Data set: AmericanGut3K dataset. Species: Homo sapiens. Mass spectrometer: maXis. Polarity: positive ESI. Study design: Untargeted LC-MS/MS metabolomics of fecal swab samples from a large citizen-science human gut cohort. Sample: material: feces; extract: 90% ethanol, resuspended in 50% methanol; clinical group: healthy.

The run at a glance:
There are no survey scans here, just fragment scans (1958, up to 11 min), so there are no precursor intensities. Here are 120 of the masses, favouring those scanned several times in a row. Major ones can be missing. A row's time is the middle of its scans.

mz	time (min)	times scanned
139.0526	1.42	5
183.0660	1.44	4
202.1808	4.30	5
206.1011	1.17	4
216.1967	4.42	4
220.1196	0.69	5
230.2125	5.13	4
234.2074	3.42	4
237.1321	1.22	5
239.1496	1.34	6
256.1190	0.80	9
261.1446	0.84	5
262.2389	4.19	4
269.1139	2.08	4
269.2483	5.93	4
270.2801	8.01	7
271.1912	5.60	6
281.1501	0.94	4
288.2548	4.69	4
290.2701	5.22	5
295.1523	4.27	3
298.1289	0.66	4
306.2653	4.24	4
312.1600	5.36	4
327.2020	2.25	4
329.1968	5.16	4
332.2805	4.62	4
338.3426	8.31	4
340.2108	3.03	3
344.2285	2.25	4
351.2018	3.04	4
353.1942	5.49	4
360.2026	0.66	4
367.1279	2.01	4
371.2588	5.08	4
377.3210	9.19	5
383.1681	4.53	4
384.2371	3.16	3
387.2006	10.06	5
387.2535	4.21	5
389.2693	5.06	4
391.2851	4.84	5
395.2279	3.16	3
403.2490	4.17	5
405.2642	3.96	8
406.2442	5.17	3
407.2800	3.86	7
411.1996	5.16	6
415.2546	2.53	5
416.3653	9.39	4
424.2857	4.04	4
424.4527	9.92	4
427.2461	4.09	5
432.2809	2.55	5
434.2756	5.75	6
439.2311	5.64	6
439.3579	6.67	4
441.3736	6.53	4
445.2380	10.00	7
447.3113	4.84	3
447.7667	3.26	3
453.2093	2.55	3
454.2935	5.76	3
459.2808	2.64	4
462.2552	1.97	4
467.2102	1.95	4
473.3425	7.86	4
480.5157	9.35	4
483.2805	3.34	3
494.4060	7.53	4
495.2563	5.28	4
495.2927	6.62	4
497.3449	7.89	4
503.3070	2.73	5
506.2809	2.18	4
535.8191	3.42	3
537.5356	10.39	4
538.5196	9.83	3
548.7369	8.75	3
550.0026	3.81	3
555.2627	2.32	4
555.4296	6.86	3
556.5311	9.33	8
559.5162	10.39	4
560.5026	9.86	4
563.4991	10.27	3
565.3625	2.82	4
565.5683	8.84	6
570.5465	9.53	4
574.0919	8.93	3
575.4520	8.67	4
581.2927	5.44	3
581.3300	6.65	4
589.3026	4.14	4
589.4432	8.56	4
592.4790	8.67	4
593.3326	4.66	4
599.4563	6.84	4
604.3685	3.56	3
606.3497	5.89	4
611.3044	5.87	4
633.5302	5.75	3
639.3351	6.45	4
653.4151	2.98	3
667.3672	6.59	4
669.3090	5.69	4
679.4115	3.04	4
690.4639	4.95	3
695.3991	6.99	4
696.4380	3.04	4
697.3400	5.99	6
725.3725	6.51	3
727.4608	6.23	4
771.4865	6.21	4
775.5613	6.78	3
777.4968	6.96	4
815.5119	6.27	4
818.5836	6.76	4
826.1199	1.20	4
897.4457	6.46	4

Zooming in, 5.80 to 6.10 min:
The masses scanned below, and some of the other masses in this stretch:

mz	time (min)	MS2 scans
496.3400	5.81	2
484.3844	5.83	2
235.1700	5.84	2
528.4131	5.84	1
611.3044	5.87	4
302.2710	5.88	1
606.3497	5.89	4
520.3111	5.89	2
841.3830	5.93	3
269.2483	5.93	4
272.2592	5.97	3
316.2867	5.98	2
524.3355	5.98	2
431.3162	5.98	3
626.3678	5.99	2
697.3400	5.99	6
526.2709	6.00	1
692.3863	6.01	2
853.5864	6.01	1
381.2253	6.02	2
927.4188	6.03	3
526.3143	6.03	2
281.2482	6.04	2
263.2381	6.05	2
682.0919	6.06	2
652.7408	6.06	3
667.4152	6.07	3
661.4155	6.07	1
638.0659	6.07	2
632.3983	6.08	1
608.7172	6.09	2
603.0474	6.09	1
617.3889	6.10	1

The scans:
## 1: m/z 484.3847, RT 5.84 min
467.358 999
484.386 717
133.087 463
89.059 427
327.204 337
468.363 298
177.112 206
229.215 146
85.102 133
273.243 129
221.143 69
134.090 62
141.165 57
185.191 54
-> [M+NH4]+ of C24H50O8; a weak lead is CCCCCCCCCCOCCOCCOCCOCCOCCOCCOCCO or something close to it. Likely class: Organooxygen compounds.
Annotated peaks:
484.386: C24H54NO8+ precursor
467.358: C24H51O8+ (NH3 lost)
327.204: C14H31O8+
185.191: C12H25O+
177.112: C8H17O4+
141.165: C10H21+
133.087: C6H13O3+
85.102: C6H13+

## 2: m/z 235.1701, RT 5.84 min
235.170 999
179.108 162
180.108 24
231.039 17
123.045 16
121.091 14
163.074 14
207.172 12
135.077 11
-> Likely 3,5-Ditert-butyl-4-hydroxybenzaldehyde, CC(C)(C)c1cc(C=O)cc(C(C)(C)C)c1O (C15H22O2, [M+H]+). This scan alone may not settle the call.
Structure candidates for C15H22O2 [M+H]+, most likely first:
3,5-Ditert-butyl-4-hydroxybenzaldehyde, CC(C)(C)c1cc(C=O)cc(C(C)(C)C)c1O: 0.74
3,5-Di-tert-butylsalicylaldehyde, CC(C)(C)c1cc(C=O)c(O)c(C(C)(C)C)c1: 0.11
not listed: 0.15
Annotated peaks:
235.170: C15H23O2+ precursor
179.108: C11H15O2+ (piece *c1cc(C=O)cc(C(C)(C)C)c1O)
123.045: C7H7O2+

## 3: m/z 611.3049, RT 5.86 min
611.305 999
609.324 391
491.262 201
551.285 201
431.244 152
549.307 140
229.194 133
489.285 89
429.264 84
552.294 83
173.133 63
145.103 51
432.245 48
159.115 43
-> Ion formula probably C29H48NaO12+. This scan alone may not settle the call.
Annotated peaks:
611.305: C29H48NaO12+ precursor
551.285: C27H44NaO10+ (C2H4O2 lost)
549.307: C28H46NaO9+ (CH2O3 lost)
491.262: C25H40NaO8+
431.244: C23H36NaO6+
173.133: C13H17+

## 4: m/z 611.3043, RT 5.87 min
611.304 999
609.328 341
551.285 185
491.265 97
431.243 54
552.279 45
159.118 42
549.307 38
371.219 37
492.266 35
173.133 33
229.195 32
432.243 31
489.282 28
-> Ion formula probably C29H48NaO12+. This scan alone may not settle the call.

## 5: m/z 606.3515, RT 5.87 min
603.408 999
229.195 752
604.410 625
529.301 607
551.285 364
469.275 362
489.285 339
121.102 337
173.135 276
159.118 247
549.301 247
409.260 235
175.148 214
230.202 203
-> Ion formula probably C29H52NO12+. This scan alone may not settle the call.

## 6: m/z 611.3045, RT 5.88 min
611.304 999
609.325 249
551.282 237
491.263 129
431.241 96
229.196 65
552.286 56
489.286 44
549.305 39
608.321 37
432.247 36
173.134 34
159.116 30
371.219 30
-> Ion formula probably C29H48NaO12+. This scan alone may not settle the call.
Annotated peaks:
611.304: C29H48NaO12+ precursor
551.282: C27H44NaO10+ (C2H4O2 lost)
549.305: C28H46NaO9+ (CH2O3 lost)
431.241: C23H36NaO6+
371.219: C21H32NaO4+
229.196: C17H25+
173.134: C13H17+

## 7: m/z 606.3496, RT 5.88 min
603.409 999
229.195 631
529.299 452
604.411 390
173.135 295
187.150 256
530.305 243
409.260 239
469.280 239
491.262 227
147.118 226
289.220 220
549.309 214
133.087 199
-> Ion formula probably C29H52NO12+. This scan alone may not settle the call.

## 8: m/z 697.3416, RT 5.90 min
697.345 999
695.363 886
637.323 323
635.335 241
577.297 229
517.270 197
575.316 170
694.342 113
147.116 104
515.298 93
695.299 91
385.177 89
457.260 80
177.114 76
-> Ion formula probably C33H54NaO14+. This scan alone may not settle the call.

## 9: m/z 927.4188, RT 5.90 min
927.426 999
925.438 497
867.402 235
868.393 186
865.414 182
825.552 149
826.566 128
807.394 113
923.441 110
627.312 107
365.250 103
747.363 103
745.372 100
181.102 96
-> Mass differences fit C2H4O2 to 867.402. Formula: undetermined. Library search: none.

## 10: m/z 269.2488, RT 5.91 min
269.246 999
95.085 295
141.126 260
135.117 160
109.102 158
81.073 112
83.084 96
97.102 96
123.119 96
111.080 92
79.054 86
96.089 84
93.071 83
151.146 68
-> Fragments with one fitting formula: 109.102 C8H13+, 97.102 C7H13+, 95.085 C7H11+. Formula: undetermined. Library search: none.

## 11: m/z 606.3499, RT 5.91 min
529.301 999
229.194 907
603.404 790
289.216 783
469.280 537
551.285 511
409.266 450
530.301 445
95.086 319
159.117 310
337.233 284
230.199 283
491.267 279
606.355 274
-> Ion formula probably C29H52NO12+. This scan alone may not settle the call.
Annotated peaks:
606.355: C29H52NO12+ precursor
530.301: C26H44NO10+ (C3H8O2 lost)
529.301: C27H45O10+ (C2H7NO2 lost)
491.267: C27H39O8+
469.280: C25H41O8+
289.216: C19H29O2+
229.194: C17H25+
159.117: C12H15+
95.086: C7H11+

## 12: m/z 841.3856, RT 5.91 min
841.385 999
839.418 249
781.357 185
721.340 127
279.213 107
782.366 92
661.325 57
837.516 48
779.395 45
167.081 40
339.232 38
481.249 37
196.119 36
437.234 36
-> Ion formula probably C41H54N8NaO10+. This scan alone may not settle the call.
Annotated peaks:
841.385: C41H54N8NaO10+ precursor
782.366: C40H51N6NaO9+•
781.357: C40H50N6NaO9+ (CH4N2O lost)
279.213: C21H27+
167.081: C6H9N5O+•

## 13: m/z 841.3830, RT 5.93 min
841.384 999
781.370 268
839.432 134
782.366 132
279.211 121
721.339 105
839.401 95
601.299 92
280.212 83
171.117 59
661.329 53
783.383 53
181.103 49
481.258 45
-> Ion formula probably C41H54N8NaO10+. This scan alone may not settle the call.
Annotated peaks:
841.384: C41H54N8NaO10+ precursor
782.366: C40H51N6NaO9+•
721.339: C40H45N6O7+
279.211: C21H27+
171.117: C13H15+

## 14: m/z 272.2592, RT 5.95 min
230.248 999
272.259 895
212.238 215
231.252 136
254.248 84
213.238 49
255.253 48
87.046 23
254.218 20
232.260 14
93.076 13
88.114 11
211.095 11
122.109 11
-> Ion formula C16H34NO2+; adduct and structure open. This scan alone may not settle the call.
Annotated peaks:
272.259: C16H34NO2+ precursor
254.248: C16H32NO+ (H2O lost)
230.248: C14H32NO+ (C2H2O lost)
212.238: C14H30N+ (C2H4O2 lost)

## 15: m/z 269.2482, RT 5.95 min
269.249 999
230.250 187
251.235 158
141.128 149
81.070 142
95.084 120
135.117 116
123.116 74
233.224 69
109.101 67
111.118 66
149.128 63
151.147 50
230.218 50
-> Ion formula C17H33O2+; adduct and structure open. This scan alone may not settle the call.

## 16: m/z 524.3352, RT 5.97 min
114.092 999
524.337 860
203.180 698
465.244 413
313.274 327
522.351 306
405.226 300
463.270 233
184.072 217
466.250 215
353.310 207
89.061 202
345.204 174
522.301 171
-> Fragments with one fitting formula: 89.061 C4H9O2+. Formula: undetermined. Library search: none.

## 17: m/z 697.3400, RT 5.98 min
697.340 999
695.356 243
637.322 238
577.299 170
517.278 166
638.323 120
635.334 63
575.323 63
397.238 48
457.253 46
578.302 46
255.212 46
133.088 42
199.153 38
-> Ion formula probably C33H54NaO14+. This scan alone may not settle the call.
Annotated peaks:
697.340: C33H54NaO14+ precursor
637.322: C31H50NaO12+ (C2H4O2 lost)
577.299: C29H46NaO10+
517.278: C27H42NaO8+
397.238: C23H34NaO4+
255.212: C19H27+

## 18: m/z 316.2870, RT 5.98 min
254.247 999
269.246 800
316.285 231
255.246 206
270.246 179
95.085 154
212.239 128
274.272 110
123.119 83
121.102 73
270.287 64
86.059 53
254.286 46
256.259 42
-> Ion formula probably C18H38NO3+. This scan alone may not settle the call.

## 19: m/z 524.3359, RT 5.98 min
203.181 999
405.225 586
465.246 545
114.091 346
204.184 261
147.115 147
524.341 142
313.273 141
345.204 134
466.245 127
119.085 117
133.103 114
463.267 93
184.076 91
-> Fragments with one fitting formula: 119.085 C9H11+. Formula: undetermined. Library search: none.

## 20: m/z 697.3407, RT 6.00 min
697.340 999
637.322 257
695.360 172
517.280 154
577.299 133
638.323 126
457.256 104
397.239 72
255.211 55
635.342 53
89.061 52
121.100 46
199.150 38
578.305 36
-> Ion formula probably C33H54NaO14+. This scan alone may not settle the call.
Annotated peaks:
697.340: C33H54NaO14+ precursor
637.322: C31H50NaO12+ (C2H4O2 lost)
635.342: C32H52NaO11+ (CH2O3 lost)
578.305: C29H47NaO10+•
577.299: C29H46NaO10+
517.280: C27H42NaO8+
457.256: C25H38NaO6+
255.211: C19H27+
89.061: C4H9O2+

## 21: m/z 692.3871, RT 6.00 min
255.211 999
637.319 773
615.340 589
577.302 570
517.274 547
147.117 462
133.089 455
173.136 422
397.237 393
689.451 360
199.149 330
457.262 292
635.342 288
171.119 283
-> Ion formula probably C33H58NO14+. This scan alone may not settle the call.
Annotated peaks:
615.340: C31H51O12+ (C2H7NO2 lost)
577.302: C31H45O10+
255.211: C19H27+
199.149: C15H19+
147.117: C11H15+
133.089: C9H11N+•

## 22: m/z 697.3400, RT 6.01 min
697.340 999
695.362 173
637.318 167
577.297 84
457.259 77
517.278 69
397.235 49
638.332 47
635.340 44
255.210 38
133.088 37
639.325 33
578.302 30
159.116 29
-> Ion formula probably C33H54NaO14+. This scan alone may not settle the call.
Annotated peaks:
697.340: C33H54NaO14+ precursor
637.318: C31H50NaO12+ (C2H4O2 lost)
635.340: C32H52NaO11+ (CH2O3 lost)
577.297: C29H46NaO10+
517.278: C27H42NaO8+
457.259: C25H38NaO6+
397.235: C23H34NaO4+

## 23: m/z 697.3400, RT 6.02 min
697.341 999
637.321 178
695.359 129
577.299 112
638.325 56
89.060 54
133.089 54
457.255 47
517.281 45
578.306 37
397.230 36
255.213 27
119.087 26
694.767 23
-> Ion formula probably C33H54NaO14+. This scan alone may not settle the call.
Annotated peaks:
697.341: C33H54NaO14+ precursor
637.321: C31H50NaO12+ (C2H4O2 lost)
517.281: C27H42NaO8+
457.255: C25H38NaO6+
255.213: C19H27+
119.087: C9H11+
89.060: C4H9O2+

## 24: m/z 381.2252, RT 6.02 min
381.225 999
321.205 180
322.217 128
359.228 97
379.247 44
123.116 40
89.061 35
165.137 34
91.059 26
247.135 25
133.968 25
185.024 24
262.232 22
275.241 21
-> Ion formula probably C19H34NaO6+.
Annotated peaks:
381.225: C19H34NaO6+ precursor
322.217: C19H30O4+•
321.205: C17H30NaO4+ (C2H4O2 lost)
89.061: C4H9O2+

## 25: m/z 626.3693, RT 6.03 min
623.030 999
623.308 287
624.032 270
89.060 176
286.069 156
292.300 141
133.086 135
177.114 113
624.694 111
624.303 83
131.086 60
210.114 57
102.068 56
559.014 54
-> Fragments with one fitting formula: 131.086 C10H11+, 89.060 C4H9O2+. Formula: undetermined. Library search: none.

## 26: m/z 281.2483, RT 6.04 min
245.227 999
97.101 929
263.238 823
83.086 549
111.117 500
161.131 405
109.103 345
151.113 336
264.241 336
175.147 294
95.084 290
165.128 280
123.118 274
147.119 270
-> Ion C18H33O2+, likely [M+H]+ of C18H32O2; structure open. Likely class: Fatty Acyls.
Annotated peaks:
263.238: C18H31O+ (H2O lost)
245.227: C18H29+ (2 H2O lost)
165.128: C11H17O+
151.113: C10H15O+
123.118: C9H15+
111.117: C8H15+
97.101: C7H13+
83.086: C6H11+

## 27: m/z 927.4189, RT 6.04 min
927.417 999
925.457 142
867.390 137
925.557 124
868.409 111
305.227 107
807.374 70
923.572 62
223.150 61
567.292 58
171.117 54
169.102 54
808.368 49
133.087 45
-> Fragments with one fitting formula: 171.117 C13H15+, 169.102 C13H13+. Formula: undetermined. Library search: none.

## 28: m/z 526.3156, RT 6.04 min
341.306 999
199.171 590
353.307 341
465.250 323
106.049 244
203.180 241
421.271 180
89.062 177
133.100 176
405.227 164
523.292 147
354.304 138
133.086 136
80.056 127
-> Likely the lipid LPS 18:0 (C24H48NO9P, [M+H]+).
Annotated peaks:
421.271: C21H42O6P+
405.227: C16H38O9P+
353.307: C22H41O3+
341.306: C21H41O3+
203.180: C15H23+
133.086: C6H13O3+
106.049: C3H8NO3+

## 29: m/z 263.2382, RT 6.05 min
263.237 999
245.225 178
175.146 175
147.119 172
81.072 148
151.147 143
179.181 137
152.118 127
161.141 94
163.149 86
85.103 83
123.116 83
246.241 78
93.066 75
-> Comes out with scan 26, and together they fit one molecule, C18H32O2, as [M+H]+ there and [M+H-H2O]+ here. The ion is then C18H31O+.

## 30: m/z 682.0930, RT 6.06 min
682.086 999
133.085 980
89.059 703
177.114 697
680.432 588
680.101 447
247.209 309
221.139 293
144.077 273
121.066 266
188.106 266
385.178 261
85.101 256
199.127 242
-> Fragments with one fitting formula: 144.077 C5H10N3O2+, 89.059 C4H9O2+, 85.101 C6H13+. Formula: undetermined. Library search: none.

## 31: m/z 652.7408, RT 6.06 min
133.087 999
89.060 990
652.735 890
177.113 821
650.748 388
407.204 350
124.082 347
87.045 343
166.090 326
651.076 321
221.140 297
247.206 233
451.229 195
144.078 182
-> Fragments with one fitting formula: 133.087 C6H13O3+, 89.060 C4H9O2+, 87.045 C4H7O2+. Formula: undetermined. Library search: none.

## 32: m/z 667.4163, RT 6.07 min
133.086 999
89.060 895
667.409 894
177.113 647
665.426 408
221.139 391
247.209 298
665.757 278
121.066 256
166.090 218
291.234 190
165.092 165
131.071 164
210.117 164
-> Fragments with one fitting formula: 131.071 C6H11O3+, 89.060 C4H9O2+. Formula: undetermined. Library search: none.

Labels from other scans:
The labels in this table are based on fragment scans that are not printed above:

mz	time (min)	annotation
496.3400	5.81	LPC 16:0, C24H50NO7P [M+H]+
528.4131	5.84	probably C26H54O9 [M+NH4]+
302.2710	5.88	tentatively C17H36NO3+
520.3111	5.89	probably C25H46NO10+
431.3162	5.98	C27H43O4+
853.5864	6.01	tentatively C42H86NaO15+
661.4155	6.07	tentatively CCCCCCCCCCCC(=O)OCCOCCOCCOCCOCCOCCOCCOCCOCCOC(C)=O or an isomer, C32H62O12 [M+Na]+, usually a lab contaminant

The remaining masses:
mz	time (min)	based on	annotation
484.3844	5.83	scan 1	tentatively CCCCCCCCCCOCCOCCOCCOCCOCCOCCOCCO or an isomer, C24H50O8 [M+NH4]+, usually a lab contaminant
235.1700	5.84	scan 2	likely 3,5-Ditert-butyl-4-hydroxybenzaldehyde, C15H22O2 [M+H]+, usually a lab contaminant
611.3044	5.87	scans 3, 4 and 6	tentatively C29H48NaO12+
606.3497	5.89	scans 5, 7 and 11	tentatively C29H52NO12+
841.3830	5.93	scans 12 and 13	tentatively C41H54N8NaO10+
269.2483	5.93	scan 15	probably C17H33O2+
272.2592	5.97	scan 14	probably C16H34NO2+
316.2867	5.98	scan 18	tentatively C18H38NO3+
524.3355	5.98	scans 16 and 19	not assigned
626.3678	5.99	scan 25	not assigned
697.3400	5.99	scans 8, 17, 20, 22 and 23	tentatively C33H54NaO14+
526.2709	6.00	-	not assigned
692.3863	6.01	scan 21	tentatively C33H58NO14+
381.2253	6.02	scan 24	tentatively C19H34NaO6+
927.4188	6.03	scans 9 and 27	not assigned
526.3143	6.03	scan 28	likely LPS 18:0, C24H48NO9P [M+H]+
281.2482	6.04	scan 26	probably C18H32O2 [M+H]+
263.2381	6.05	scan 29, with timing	probably [M+H-H2O]+ of the molecule that gives 281.2482 (C18H32O2)
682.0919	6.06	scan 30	not assigned
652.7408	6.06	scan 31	not assigned
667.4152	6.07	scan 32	not assigned
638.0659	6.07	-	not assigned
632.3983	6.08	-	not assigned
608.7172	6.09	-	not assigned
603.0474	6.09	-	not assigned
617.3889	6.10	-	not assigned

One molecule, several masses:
- At 6.04 min, 2 masses probably come from one molecule, C18H32O2: 281.2482 [M+H]+ and 263.2381 [M+H-H2O]+.